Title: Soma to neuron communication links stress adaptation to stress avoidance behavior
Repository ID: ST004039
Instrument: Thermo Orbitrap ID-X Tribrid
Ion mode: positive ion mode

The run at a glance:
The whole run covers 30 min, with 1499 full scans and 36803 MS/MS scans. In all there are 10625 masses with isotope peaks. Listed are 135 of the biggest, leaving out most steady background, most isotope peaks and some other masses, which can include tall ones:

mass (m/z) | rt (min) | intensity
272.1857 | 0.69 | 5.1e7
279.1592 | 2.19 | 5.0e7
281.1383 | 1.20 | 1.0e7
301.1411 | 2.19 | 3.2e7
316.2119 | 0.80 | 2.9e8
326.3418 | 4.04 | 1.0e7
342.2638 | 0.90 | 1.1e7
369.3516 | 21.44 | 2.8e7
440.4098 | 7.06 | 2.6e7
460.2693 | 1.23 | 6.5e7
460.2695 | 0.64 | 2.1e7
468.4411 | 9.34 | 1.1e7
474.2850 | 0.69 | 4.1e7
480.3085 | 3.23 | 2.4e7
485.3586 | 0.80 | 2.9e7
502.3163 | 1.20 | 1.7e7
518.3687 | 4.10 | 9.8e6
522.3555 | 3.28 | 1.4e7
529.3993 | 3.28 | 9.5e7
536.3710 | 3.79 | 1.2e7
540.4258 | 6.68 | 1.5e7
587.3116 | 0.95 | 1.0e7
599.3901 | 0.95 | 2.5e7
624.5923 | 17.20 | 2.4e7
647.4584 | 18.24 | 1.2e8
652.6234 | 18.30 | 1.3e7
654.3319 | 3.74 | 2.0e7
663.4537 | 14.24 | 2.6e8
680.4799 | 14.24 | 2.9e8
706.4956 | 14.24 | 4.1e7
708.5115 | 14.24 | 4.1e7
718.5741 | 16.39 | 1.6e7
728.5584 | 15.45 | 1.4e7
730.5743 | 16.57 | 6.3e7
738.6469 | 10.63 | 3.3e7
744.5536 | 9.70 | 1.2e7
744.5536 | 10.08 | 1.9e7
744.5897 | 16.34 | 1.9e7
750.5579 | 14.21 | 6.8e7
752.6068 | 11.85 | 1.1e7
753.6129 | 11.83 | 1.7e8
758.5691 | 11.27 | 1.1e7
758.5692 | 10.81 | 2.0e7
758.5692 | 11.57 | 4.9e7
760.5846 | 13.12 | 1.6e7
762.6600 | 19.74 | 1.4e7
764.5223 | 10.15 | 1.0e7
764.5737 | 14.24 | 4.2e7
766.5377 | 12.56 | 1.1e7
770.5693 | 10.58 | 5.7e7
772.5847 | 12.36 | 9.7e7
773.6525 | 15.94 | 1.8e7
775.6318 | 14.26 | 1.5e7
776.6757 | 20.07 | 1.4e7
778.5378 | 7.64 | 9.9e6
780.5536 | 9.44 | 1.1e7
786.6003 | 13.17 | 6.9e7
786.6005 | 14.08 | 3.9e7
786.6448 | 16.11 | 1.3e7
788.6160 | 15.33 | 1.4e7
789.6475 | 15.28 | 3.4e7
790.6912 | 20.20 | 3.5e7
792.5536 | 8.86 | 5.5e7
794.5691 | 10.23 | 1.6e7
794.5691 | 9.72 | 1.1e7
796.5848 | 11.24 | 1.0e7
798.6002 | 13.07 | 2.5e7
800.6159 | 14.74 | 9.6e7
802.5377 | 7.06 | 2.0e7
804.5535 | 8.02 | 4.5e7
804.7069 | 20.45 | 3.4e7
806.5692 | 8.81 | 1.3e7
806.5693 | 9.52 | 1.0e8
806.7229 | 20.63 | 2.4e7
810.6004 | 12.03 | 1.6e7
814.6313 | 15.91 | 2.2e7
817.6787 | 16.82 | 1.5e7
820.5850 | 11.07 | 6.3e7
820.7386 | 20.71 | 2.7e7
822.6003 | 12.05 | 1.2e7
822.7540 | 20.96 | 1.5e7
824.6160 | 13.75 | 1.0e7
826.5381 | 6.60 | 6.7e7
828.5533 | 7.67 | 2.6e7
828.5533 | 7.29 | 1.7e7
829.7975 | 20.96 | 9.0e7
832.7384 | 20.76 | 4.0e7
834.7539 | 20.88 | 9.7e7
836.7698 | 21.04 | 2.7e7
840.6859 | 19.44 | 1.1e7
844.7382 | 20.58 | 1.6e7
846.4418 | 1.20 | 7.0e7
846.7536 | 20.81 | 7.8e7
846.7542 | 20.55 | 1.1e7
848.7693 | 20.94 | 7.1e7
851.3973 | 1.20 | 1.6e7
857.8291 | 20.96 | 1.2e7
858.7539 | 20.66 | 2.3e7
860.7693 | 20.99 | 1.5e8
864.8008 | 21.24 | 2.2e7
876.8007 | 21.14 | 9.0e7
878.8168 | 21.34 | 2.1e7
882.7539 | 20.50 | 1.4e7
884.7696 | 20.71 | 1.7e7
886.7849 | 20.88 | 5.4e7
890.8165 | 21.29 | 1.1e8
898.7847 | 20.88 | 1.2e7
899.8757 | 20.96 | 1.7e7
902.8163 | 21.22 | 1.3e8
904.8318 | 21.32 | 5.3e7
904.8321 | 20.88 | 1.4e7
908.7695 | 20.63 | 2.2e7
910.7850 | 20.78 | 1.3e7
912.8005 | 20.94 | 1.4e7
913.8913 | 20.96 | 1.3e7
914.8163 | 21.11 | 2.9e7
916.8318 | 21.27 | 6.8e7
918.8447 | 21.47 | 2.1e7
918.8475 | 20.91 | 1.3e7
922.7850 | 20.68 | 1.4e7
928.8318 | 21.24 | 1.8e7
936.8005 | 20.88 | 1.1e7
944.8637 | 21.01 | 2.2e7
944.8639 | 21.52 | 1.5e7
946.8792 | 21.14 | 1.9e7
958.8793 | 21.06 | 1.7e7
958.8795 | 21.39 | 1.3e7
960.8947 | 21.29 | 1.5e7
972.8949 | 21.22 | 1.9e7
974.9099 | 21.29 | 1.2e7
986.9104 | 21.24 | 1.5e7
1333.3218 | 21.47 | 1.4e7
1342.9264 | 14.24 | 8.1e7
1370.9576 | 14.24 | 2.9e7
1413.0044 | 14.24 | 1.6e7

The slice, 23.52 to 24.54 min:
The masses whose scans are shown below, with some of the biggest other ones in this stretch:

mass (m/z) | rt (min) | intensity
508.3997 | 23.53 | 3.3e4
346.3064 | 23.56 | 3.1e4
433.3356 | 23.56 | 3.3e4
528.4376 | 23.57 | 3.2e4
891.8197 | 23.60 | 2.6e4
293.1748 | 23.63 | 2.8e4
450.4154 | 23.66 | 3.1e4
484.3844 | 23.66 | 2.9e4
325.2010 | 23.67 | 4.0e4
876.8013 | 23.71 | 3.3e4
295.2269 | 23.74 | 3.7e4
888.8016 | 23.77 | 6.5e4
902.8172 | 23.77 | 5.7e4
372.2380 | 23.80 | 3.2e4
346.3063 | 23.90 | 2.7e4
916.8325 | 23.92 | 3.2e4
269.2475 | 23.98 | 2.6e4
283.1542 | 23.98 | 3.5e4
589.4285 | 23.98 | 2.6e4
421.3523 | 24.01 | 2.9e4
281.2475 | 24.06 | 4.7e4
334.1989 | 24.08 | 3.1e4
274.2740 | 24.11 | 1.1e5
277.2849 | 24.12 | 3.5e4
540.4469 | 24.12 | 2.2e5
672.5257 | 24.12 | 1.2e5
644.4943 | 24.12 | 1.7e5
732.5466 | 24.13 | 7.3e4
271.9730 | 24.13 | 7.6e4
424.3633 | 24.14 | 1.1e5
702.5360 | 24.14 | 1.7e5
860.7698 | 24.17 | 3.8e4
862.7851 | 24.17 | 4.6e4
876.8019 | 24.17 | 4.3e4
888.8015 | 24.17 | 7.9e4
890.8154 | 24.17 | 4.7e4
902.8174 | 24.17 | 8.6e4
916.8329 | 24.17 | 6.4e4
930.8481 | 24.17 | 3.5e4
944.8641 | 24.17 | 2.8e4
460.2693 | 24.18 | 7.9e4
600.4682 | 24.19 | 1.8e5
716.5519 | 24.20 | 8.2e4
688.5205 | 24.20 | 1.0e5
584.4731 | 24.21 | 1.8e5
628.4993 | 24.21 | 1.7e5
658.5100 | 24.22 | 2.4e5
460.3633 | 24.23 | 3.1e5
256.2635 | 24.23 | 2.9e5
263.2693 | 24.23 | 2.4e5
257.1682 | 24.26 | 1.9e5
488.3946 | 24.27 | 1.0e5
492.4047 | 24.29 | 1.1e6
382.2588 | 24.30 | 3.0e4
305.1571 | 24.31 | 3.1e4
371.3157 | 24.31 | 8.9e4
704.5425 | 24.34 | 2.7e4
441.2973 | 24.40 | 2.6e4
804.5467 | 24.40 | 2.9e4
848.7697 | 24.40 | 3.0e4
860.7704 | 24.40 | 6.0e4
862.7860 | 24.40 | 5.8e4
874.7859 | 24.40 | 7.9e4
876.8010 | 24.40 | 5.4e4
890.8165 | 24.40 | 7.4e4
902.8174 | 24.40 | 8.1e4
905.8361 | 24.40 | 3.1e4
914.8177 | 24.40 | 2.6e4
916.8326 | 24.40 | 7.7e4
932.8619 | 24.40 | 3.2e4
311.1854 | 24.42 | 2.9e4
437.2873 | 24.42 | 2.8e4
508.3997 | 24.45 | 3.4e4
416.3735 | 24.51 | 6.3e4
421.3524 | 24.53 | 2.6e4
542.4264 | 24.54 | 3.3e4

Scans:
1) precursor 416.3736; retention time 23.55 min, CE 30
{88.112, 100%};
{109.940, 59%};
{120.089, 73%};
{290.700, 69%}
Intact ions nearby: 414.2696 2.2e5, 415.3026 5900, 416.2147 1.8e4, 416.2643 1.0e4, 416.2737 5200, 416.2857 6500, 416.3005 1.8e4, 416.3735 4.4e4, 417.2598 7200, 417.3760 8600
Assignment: The ion is C24H50NO4+. Some main peaks are unassigned, so the spectrum may be mixed. The spectrum may be mixed.

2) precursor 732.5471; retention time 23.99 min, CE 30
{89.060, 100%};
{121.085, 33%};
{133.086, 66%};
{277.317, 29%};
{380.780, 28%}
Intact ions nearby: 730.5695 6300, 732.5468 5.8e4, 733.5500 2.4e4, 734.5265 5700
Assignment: Likely formula C36H74O13 ([M+NH4]+, ion C36H78NO13+). Confidence 0.72.
Structure candidates for C36H74O13 [M+NH4]+, most likely first: CCCCCCCCCCCCOCCOCCOCCOCCOCCOCCOCCOCCOCCOCCOCCOCCO 26%; none of these 74%
Peak formulas, by exact mass: 133.086 C6H13O3+; 121.085 C5H13O3+; 89.060 C4H9O2+

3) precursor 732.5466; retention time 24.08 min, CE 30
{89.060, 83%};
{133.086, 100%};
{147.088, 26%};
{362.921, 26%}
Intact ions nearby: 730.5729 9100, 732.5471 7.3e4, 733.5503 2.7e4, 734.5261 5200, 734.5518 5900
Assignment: Tentative composition C36H78NO13+. Confidence 0.72.
Peak formulas, by exact mass: 133.086 C6H13O3+; 89.060 C4H9O2+

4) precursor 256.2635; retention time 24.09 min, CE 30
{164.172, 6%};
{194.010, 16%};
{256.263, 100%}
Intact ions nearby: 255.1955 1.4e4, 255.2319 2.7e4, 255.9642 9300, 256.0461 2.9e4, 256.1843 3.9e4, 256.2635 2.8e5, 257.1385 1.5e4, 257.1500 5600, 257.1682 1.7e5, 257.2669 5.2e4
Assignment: Tentative composition C16H34NO+. This scan alone may not settle the call.

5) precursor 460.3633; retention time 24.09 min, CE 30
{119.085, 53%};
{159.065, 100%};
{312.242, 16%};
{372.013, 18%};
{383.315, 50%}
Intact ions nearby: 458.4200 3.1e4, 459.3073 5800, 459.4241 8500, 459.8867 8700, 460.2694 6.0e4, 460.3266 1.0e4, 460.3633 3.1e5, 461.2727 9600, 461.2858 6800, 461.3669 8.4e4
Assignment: Tentative composition C25H50NO6+.
Peak formulas, by exact mass: 383.315 C23H43O4+; 159.065 C7H11O4+; 119.085 C9H11+

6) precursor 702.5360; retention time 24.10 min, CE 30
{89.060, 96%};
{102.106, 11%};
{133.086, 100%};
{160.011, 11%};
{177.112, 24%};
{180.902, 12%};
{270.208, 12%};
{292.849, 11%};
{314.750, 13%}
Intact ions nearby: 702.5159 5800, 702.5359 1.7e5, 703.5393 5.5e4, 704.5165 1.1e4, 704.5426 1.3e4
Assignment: Likely formula C35H72O12 ([M+NH4]+, ion C35H76NO12+). Confidence 0.82. Likely class: Organooxygen compounds.
Structure candidates for C35H72O12 [M+NH4]+, most likely first: CCCCCCCCCCCCCOCCOCCOCCOCCOCCOCCOCCOCCOCCOCCOCCO 46%; CC(C)CCCCCCCCCCOCCOCCOCCOCCOCCOCCOCCOCCOCCOCCOCCO 4%; none of these 50%
Peak formulas, by exact mass: 177.112 C8H17O4+; 133.086 C6H13O3+; 89.060 C4H9O2+

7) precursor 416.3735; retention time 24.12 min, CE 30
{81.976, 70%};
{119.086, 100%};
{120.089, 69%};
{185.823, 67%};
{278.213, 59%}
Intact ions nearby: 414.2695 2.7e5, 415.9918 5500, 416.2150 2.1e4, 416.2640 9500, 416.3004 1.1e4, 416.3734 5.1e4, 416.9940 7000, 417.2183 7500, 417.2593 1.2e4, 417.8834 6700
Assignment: Tentative composition C24H50NO4+. Some main peaks are unassigned, so the spectrum may be mixed. The spectrum may be mixed.

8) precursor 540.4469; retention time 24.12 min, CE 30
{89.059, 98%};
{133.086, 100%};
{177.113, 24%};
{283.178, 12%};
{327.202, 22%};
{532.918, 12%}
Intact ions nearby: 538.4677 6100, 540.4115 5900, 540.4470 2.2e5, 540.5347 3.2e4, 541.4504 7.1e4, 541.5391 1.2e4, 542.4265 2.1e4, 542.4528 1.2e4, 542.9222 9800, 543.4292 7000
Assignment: [M+NH4]+ of C28H58O8; a weak lead is CCCCCCCCCCCCCCOCCOCCOCCOCCOCCOCCOCCO or something close to it. Confidence 0.60. Likely class: Organooxygen compounds.

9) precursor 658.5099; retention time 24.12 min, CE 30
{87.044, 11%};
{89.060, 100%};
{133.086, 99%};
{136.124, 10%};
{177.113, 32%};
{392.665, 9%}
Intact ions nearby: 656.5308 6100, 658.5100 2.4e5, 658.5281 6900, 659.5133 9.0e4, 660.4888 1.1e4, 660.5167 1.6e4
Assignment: Likely formula C33H68O11 ([M+NH4]+, ion C33H72NO11+). Confidence 0.78. Likely class: Organooxygen compounds.
Structure candidates for C33H68O11 [M+NH4]+, most likely first: C13-Alcohol-10-ethoxylate, CCCCCCCCCCCCCOCCOCCOCCOCCOCCOCCOCCOCCOCCOCCO 23%; CCCCCCCCCCCC(C)OCCOCCOCCOCCOCCOCCOCCOCCOCCOCCO 20%; CC(C)CCCCCCCCCCOCCOCCOCCOCCOCCOCCOCCOCCOCCOCCO 5%; none of these 52%
Peak formulas, by exact mass: 177.113 C8H17O4+; 133.086 C6H13O3+; 89.060 C4H9O2+; 87.044 C4H7O2+

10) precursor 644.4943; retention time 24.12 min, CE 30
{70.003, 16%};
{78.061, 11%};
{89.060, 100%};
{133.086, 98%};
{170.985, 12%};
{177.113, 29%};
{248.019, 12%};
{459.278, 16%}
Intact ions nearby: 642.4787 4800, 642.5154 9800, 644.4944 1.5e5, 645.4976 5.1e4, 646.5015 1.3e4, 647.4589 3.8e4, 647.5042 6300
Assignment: Likely formula C32H66O11 ([M+NH4]+, ion C32H70NO11+). Confidence 0.87. Likely class: Organooxygen compounds.
Structure candidates for C32H66O11 [M+NH4]+, most likely first: CCCCCCCCCCCCOCCOCCOCCOCCOCCOCCOCCOCCOCCOCCO 37%; CC(C)CC(C)CC(CC(C)C)OCCOCCOCCOCCOCCOCCOCCOCCOCCOCCO 6%; CCCCCCCCCCC(C)OCCOCCOCCOCCOCCOCCOCCOCCOCCOCCO (in silico) 4%; none of these 53%
Peak formulas, by exact mass: 459.278 C20H43O11+; 177.113 C8H17O4+; 133.086 C6H13O3+; 89.060 C4H9O2+

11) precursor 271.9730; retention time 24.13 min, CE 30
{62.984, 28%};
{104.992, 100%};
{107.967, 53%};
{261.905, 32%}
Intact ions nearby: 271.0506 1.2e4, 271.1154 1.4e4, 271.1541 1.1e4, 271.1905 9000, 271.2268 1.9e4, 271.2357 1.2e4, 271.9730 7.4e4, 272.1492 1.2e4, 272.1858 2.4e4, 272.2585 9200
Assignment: Probably not a sample metabolite as such: salt cluster ion, C4H6NO7Na4+. Confidence 0.95. The spectrum may be mixed.

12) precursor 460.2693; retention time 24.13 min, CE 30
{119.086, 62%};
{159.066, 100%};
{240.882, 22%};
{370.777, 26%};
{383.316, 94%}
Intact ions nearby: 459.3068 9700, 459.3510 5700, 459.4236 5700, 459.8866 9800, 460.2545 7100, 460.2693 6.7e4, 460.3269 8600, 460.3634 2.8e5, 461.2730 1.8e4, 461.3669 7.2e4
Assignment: By mass alone: 159.066 C8H7N4+, 119.086 C9H11+. Formula: undetermined. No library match. The spectrum may be mixed.

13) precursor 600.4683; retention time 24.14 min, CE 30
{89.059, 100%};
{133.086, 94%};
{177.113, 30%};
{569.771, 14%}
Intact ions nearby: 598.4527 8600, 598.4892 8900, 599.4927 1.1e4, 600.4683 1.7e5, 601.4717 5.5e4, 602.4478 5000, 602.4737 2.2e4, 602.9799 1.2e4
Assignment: [M+NH4]+ of C30H62O10; probably Polidocanol, CCCCCCCCCCCCOCCOCCOCCOCCOCCOCCOCCOCCOCCO or a near isomer. Confidence 0.82. Likely class: Organooxygen compounds.
Peak formulas, by exact mass: 177.113 C8H17O4+; 133.086 C6H13O3+; 89.059 C4H9O2+

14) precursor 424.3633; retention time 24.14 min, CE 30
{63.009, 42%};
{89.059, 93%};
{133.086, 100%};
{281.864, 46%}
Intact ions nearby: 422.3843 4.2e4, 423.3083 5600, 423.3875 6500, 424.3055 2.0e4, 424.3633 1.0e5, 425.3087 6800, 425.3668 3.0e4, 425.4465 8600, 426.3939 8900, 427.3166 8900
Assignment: [M+NH4]+ of C22H46O6; probably Laureth-5, CCCCCCCCCCCCOCCOCCOCCOCCOCCO or a near isomer. Confidence 0.72.
Structure candidates for C22H46O6 [M+NH4]+, most likely first: Laureth-5, CCCCCCCCCCCCOCCOCCOCCOCCOCCO 28%; none of these 72%

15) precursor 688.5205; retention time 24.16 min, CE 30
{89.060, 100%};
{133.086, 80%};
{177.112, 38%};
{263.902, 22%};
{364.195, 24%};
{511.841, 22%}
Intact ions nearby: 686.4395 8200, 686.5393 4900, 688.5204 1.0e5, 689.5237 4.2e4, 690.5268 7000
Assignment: [M+NH4]+ of C34H70O12; a weak lead is CCCCCCCCCCCCOCCOCCOCCOCCOCCOCCOCCOCCOCCOCCOCCO or something close to it. Confidence 0.67. Likely class: Organooxygen compounds.
Peak formulas, by exact mass: 177.112 C8H17O4+; 133.086 C6H13O3+; 89.060 C4H9O2+

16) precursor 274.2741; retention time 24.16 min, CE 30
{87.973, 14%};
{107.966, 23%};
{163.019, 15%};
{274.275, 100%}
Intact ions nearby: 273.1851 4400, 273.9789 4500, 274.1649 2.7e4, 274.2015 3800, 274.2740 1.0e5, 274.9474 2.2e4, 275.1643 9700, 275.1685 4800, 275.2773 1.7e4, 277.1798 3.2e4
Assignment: Tentative composition C16H36NO2+. This scan alone may not settle the call.

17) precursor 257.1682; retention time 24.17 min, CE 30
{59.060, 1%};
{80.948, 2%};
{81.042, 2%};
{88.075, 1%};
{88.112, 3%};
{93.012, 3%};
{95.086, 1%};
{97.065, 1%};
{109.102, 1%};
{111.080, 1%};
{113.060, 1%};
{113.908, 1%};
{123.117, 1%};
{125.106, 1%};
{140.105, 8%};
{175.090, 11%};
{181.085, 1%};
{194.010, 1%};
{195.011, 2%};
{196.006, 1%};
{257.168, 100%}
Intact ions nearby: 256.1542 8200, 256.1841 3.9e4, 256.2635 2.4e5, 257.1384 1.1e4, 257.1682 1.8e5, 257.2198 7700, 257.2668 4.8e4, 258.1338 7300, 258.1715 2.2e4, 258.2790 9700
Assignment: Likely formula C13H24N2OS ([M+H]+, ion C13H25N2OS+). Confidence 0.71.
Peak formulas, by exact mass: 257.168 precursor; 175.090 C7H15N2OS+; 125.106 C7H13N2+; 123.117 C9H15+; 111.080 C7H11O+; 109.102 C8H13+; 97.065 C6H9O+; 95.086 C7H11+; 88.112 C5H14N+; 88.075 C4H10NO+; 59.060 C2H7N2+

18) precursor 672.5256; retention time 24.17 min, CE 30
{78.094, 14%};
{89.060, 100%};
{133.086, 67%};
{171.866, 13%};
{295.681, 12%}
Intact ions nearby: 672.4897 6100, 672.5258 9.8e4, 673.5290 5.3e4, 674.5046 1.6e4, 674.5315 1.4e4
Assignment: Likely formula C34H70O11 ([M+NH4]+, ion C34H74NO11+). Confidence 0.72.
Structure candidates for C34H70O11 [M+NH4]+, most likely first: CCCCCCCCCCCCCCOCCOCCOCCOCCOCCOCCOCCOCCOCCOCCO 26%; CCCCCCCCOCCOCCOCCOCCOCCOCCOCCOCCOCCOCCOCCCCCC 4%; CCCCCCCOCCOCCOCCOCCOCCOCCOCCOCCOCCOCCOCCCCCCC 3%; none of these 67%
Peak formulas, by exact mass: 133.086 C6H13O3+; 89.060 C4H9O2+

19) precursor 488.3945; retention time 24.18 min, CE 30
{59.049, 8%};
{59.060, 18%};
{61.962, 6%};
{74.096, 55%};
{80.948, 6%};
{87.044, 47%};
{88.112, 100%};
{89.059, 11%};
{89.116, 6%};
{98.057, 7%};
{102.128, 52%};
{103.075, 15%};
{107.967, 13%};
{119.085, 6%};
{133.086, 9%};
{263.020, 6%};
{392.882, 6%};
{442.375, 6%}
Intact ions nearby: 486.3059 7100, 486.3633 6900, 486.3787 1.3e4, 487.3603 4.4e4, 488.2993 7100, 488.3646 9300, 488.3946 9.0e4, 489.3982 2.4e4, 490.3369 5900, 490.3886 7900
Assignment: By mass alone: 133.086 C6H13O3+, 119.085 C9H11+, 103.075 C5H11O2+, 102.128 C6H16N+, 89.059 C4H9O2+, 88.112 C5H14N+, 87.044 C4H7O2+, 74.096 C4H12N+, 59.060 C2H7N2+, 59.049 C3H7O+. Formula: undetermined. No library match.

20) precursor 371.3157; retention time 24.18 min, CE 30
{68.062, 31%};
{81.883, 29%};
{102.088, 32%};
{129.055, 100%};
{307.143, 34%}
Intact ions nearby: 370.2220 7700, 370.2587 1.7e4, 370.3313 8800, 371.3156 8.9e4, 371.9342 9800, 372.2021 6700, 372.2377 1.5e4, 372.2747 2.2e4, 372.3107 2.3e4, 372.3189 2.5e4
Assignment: The ion is C22H43O4+. This scan alone may not settle the call. Confidence 0.98.
Peak formulas, by exact mass: 129.055 C6H9O3+

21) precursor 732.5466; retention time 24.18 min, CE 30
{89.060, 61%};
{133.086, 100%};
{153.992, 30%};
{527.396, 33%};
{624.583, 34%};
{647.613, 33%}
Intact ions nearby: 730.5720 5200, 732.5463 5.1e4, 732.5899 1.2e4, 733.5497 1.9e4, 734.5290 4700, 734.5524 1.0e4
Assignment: Tentative composition C36H78NO13+. Confidence 0.69.
Structure candidates for C36H74O13 [M+NH4]+, most likely first: CCCCCCCCCCCCOCCOCCOCCOCCOCCOCCOCCOCCOCCOCCOCCOCCO 23%; CCCCCCOCCOCCOCCOCCOCCOCCOCCOCCOCCOCCOCCOCCOCCCCCC 3%; CCCCCCCCOCCOCCOCCOCCOCCOCCOCCOCCOCCOCCOCCOCCOCCCC 3%; none of these 71%
Peak formulas, by exact mass: 133.086 C6H13O3+; 89.060 C4H9O2+

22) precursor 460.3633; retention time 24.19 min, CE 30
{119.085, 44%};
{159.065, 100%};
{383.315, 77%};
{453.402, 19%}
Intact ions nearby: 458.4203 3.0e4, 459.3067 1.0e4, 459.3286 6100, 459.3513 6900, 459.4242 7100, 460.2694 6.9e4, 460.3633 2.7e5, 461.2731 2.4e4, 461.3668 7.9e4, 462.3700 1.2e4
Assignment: Tentative composition C25H50NO6+.
Peak formulas, by exact mass: 383.315 C23H43O4+; 159.065 C7H11O4+; 119.085 C9H11+

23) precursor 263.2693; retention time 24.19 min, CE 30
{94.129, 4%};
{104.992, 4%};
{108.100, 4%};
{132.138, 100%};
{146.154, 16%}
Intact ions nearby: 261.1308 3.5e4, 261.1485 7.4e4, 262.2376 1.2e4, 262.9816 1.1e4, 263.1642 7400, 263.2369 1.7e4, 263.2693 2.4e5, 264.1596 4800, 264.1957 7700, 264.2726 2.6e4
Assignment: Tentative composition C14H35N2O2+. This scan alone may not settle the call. Confidence 0.73.
Peak formulas, by exact mass: 146.154 C8H20NO+; 132.138 C7H18NO+

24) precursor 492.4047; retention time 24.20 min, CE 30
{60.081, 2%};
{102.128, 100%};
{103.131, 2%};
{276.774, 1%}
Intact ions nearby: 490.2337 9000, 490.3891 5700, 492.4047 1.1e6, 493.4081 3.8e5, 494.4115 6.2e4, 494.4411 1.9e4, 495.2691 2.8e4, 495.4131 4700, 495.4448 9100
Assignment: Tentative composition C30H54NO4+. Confidence 0.72.
Peak formulas, by exact mass: 102.128 C6H16N+

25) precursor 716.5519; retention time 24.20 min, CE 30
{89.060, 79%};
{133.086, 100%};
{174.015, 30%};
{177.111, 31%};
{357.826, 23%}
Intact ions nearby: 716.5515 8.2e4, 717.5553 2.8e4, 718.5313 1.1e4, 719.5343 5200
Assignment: [M+NH4]+ of C36H74O12; a weak lead is CCCCCCCCCCCCCCOCCOCCOCCOCCOCCOCCOCCOCCOCCOCCOCCO or something close to it. Confidence 0.53. Likely class: Organooxygen compounds.
Peak formulas, by exact mass: 177.111 C8H17O4+; 174.015 C6H6O6+•; 133.086 C6H13O3+; 89.060 C4H9O2+

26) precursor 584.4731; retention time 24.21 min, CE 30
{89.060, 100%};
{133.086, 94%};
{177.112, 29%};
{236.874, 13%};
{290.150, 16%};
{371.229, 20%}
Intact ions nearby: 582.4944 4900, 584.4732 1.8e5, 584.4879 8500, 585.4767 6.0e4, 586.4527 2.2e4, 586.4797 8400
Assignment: [M+NH4]+ of C30H62O9; a weak lead is CCCCCCCCCCCCCCOCCOCCOCCOCCOCCOCCOCCOCCO or something close to it. Confidence 0.60. Likely class: Organooxygen compounds.
Peak formulas, by exact mass: 177.112 C8H17O4+; 133.086 C6H13O3+; 89.060 C4H9O2+

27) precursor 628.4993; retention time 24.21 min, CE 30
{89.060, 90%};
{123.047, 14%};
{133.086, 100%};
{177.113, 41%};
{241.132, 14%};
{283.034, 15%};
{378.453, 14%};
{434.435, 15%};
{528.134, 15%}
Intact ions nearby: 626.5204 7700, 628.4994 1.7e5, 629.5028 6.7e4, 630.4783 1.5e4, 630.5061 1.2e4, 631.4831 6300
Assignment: Tentative composition C32H70NO10+. This scan alone may not settle the call. Confidence 0.70.
Structure candidates for C32H66O10 [M+NH4]+, most likely first: CCCCCCCCCCCCCCOCCOCCOCCOCCOCCOCCOCCOCCOCCO 19%; CCCCCCCOCCOCCOCCOCCOCCOCCOCCOCCOCCOCCCCCCC 3%; CCCCCCCCOCCOCCOCCOCCOCCOCCOCCOCCOCCOCCCCCC 3%; none of these 75%
Peak formulas, by exact mass: 434.435 C29H56NO+; 133.086 C6H13O3+; 89.060 C4H9O2+

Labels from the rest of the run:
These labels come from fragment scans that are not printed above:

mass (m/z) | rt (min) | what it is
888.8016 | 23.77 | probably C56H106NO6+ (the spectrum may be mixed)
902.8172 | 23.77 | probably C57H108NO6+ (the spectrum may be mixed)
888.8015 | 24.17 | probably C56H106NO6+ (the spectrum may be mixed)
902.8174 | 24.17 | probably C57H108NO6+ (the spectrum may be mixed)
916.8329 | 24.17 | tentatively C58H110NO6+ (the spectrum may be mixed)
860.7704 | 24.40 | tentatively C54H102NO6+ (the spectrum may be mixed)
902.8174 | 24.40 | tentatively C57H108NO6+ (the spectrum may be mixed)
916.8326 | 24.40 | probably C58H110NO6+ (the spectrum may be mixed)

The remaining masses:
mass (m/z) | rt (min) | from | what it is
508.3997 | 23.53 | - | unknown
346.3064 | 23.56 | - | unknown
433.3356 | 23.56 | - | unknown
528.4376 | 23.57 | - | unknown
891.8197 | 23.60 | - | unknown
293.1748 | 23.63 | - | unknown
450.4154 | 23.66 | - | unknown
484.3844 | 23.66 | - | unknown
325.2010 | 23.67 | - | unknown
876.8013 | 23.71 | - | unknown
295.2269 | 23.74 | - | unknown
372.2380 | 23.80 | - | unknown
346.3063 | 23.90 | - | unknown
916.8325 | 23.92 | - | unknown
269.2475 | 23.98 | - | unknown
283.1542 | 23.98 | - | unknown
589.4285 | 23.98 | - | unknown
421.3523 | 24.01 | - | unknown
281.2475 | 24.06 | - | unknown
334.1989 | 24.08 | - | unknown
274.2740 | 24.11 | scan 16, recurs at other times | tentatively C16H36NO2+ (perhaps background, or a peak's tail)
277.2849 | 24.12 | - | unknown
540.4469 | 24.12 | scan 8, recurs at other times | tentatively CCCCCCCCCCCCCCOCCOCCOCCOCCOCCOCCOCCO or an isomer, C28H58O8 [M+NH4]+, usually a lab contaminant (perhaps background, or a peak's tail)
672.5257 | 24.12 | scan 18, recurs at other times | probably C34H70O11 [M+NH4]+ (perhaps background, or a peak's tail)
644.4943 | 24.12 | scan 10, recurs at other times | probably C32H66O11 [M+NH4]+ (perhaps background, or a peak's tail)
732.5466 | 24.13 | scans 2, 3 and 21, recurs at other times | probably C36H74O13 [M+NH4]+ (perhaps background, or a peak's tail)
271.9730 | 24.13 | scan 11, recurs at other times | probably a salt cluster ion (perhaps background, or a peak's tail)
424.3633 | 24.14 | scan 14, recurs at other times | likely Laureth-5 or an isomer, C22H46O6 [M+NH4]+, usually a lab contaminant (perhaps background, or a peak's tail)
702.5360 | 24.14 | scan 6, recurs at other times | probably C35H72O12 [M+NH4]+ (perhaps background, or a peak's tail)
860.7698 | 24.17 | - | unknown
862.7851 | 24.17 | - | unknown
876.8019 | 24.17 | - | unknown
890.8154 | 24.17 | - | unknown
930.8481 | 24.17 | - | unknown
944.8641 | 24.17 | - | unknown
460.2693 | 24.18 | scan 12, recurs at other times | unknown (perhaps background, or a peak's tail)
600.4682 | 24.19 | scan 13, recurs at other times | likely Polidocanol or an isomer, C30H62O10 [M+NH4]+, usually a lab contaminant (perhaps background, or a peak's tail)
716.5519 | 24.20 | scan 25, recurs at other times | tentatively CCCCCCCCCCCCCCOCCOCCOCCOCCOCCOCCOCCOCCOCCOCCOCCO or an isomer, C36H74O12 [M+NH4]+, usually a lab contaminant (perhaps background, or a peak's tail)
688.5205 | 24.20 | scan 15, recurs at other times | tentatively CCCCCCCCCCCCOCCOCCOCCOCCOCCOCCOCCOCCOCCOCCOCCO or an isomer, C34H70O12 [M+NH4]+, usually a lab contaminant (perhaps background, or a peak's tail)
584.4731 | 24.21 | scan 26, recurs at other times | tentatively CCCCCCCCCCCCCCOCCOCCOCCOCCOCCOCCOCCOCCO or an isomer, C30H62O9 [M+NH4]+, usually a lab contaminant (perhaps background, or a peak's tail)
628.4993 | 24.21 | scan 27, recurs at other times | tentatively C32H70NO10+ (perhaps background, or a peak's tail)
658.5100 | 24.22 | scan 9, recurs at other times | probably C33H68O11 [M+NH4]+ (perhaps background, or a peak's tail)
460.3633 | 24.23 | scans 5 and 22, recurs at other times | tentatively C25H50NO6+ (perhaps background, or a peak's tail)
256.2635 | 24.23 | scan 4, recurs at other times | tentatively C16H34NO+ (perhaps background, or a peak's tail)
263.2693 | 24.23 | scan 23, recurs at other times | tentatively C14H35N2O2+ (perhaps background, or a peak's tail)
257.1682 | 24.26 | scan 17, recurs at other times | probably C13H24N2OS [M+H]+ (perhaps background, or a peak's tail)
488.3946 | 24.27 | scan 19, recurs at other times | unknown (perhaps background, or a peak's tail)
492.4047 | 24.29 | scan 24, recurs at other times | tentatively C30H54NO4+ (perhaps background, or a peak's tail)
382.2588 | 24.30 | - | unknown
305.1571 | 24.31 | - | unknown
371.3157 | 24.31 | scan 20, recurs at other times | probably C22H43O4+ (perhaps background, or a peak's tail)
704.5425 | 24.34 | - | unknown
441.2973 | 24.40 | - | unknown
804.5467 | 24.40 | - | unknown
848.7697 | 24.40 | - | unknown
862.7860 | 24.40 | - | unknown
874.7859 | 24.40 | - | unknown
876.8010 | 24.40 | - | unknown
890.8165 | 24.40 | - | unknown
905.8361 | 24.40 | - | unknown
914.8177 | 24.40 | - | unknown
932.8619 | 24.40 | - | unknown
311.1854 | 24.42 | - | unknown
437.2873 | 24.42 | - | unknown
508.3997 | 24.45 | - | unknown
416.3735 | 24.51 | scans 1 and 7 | probably C24H50NO4+ (the spectrum may be mixed)
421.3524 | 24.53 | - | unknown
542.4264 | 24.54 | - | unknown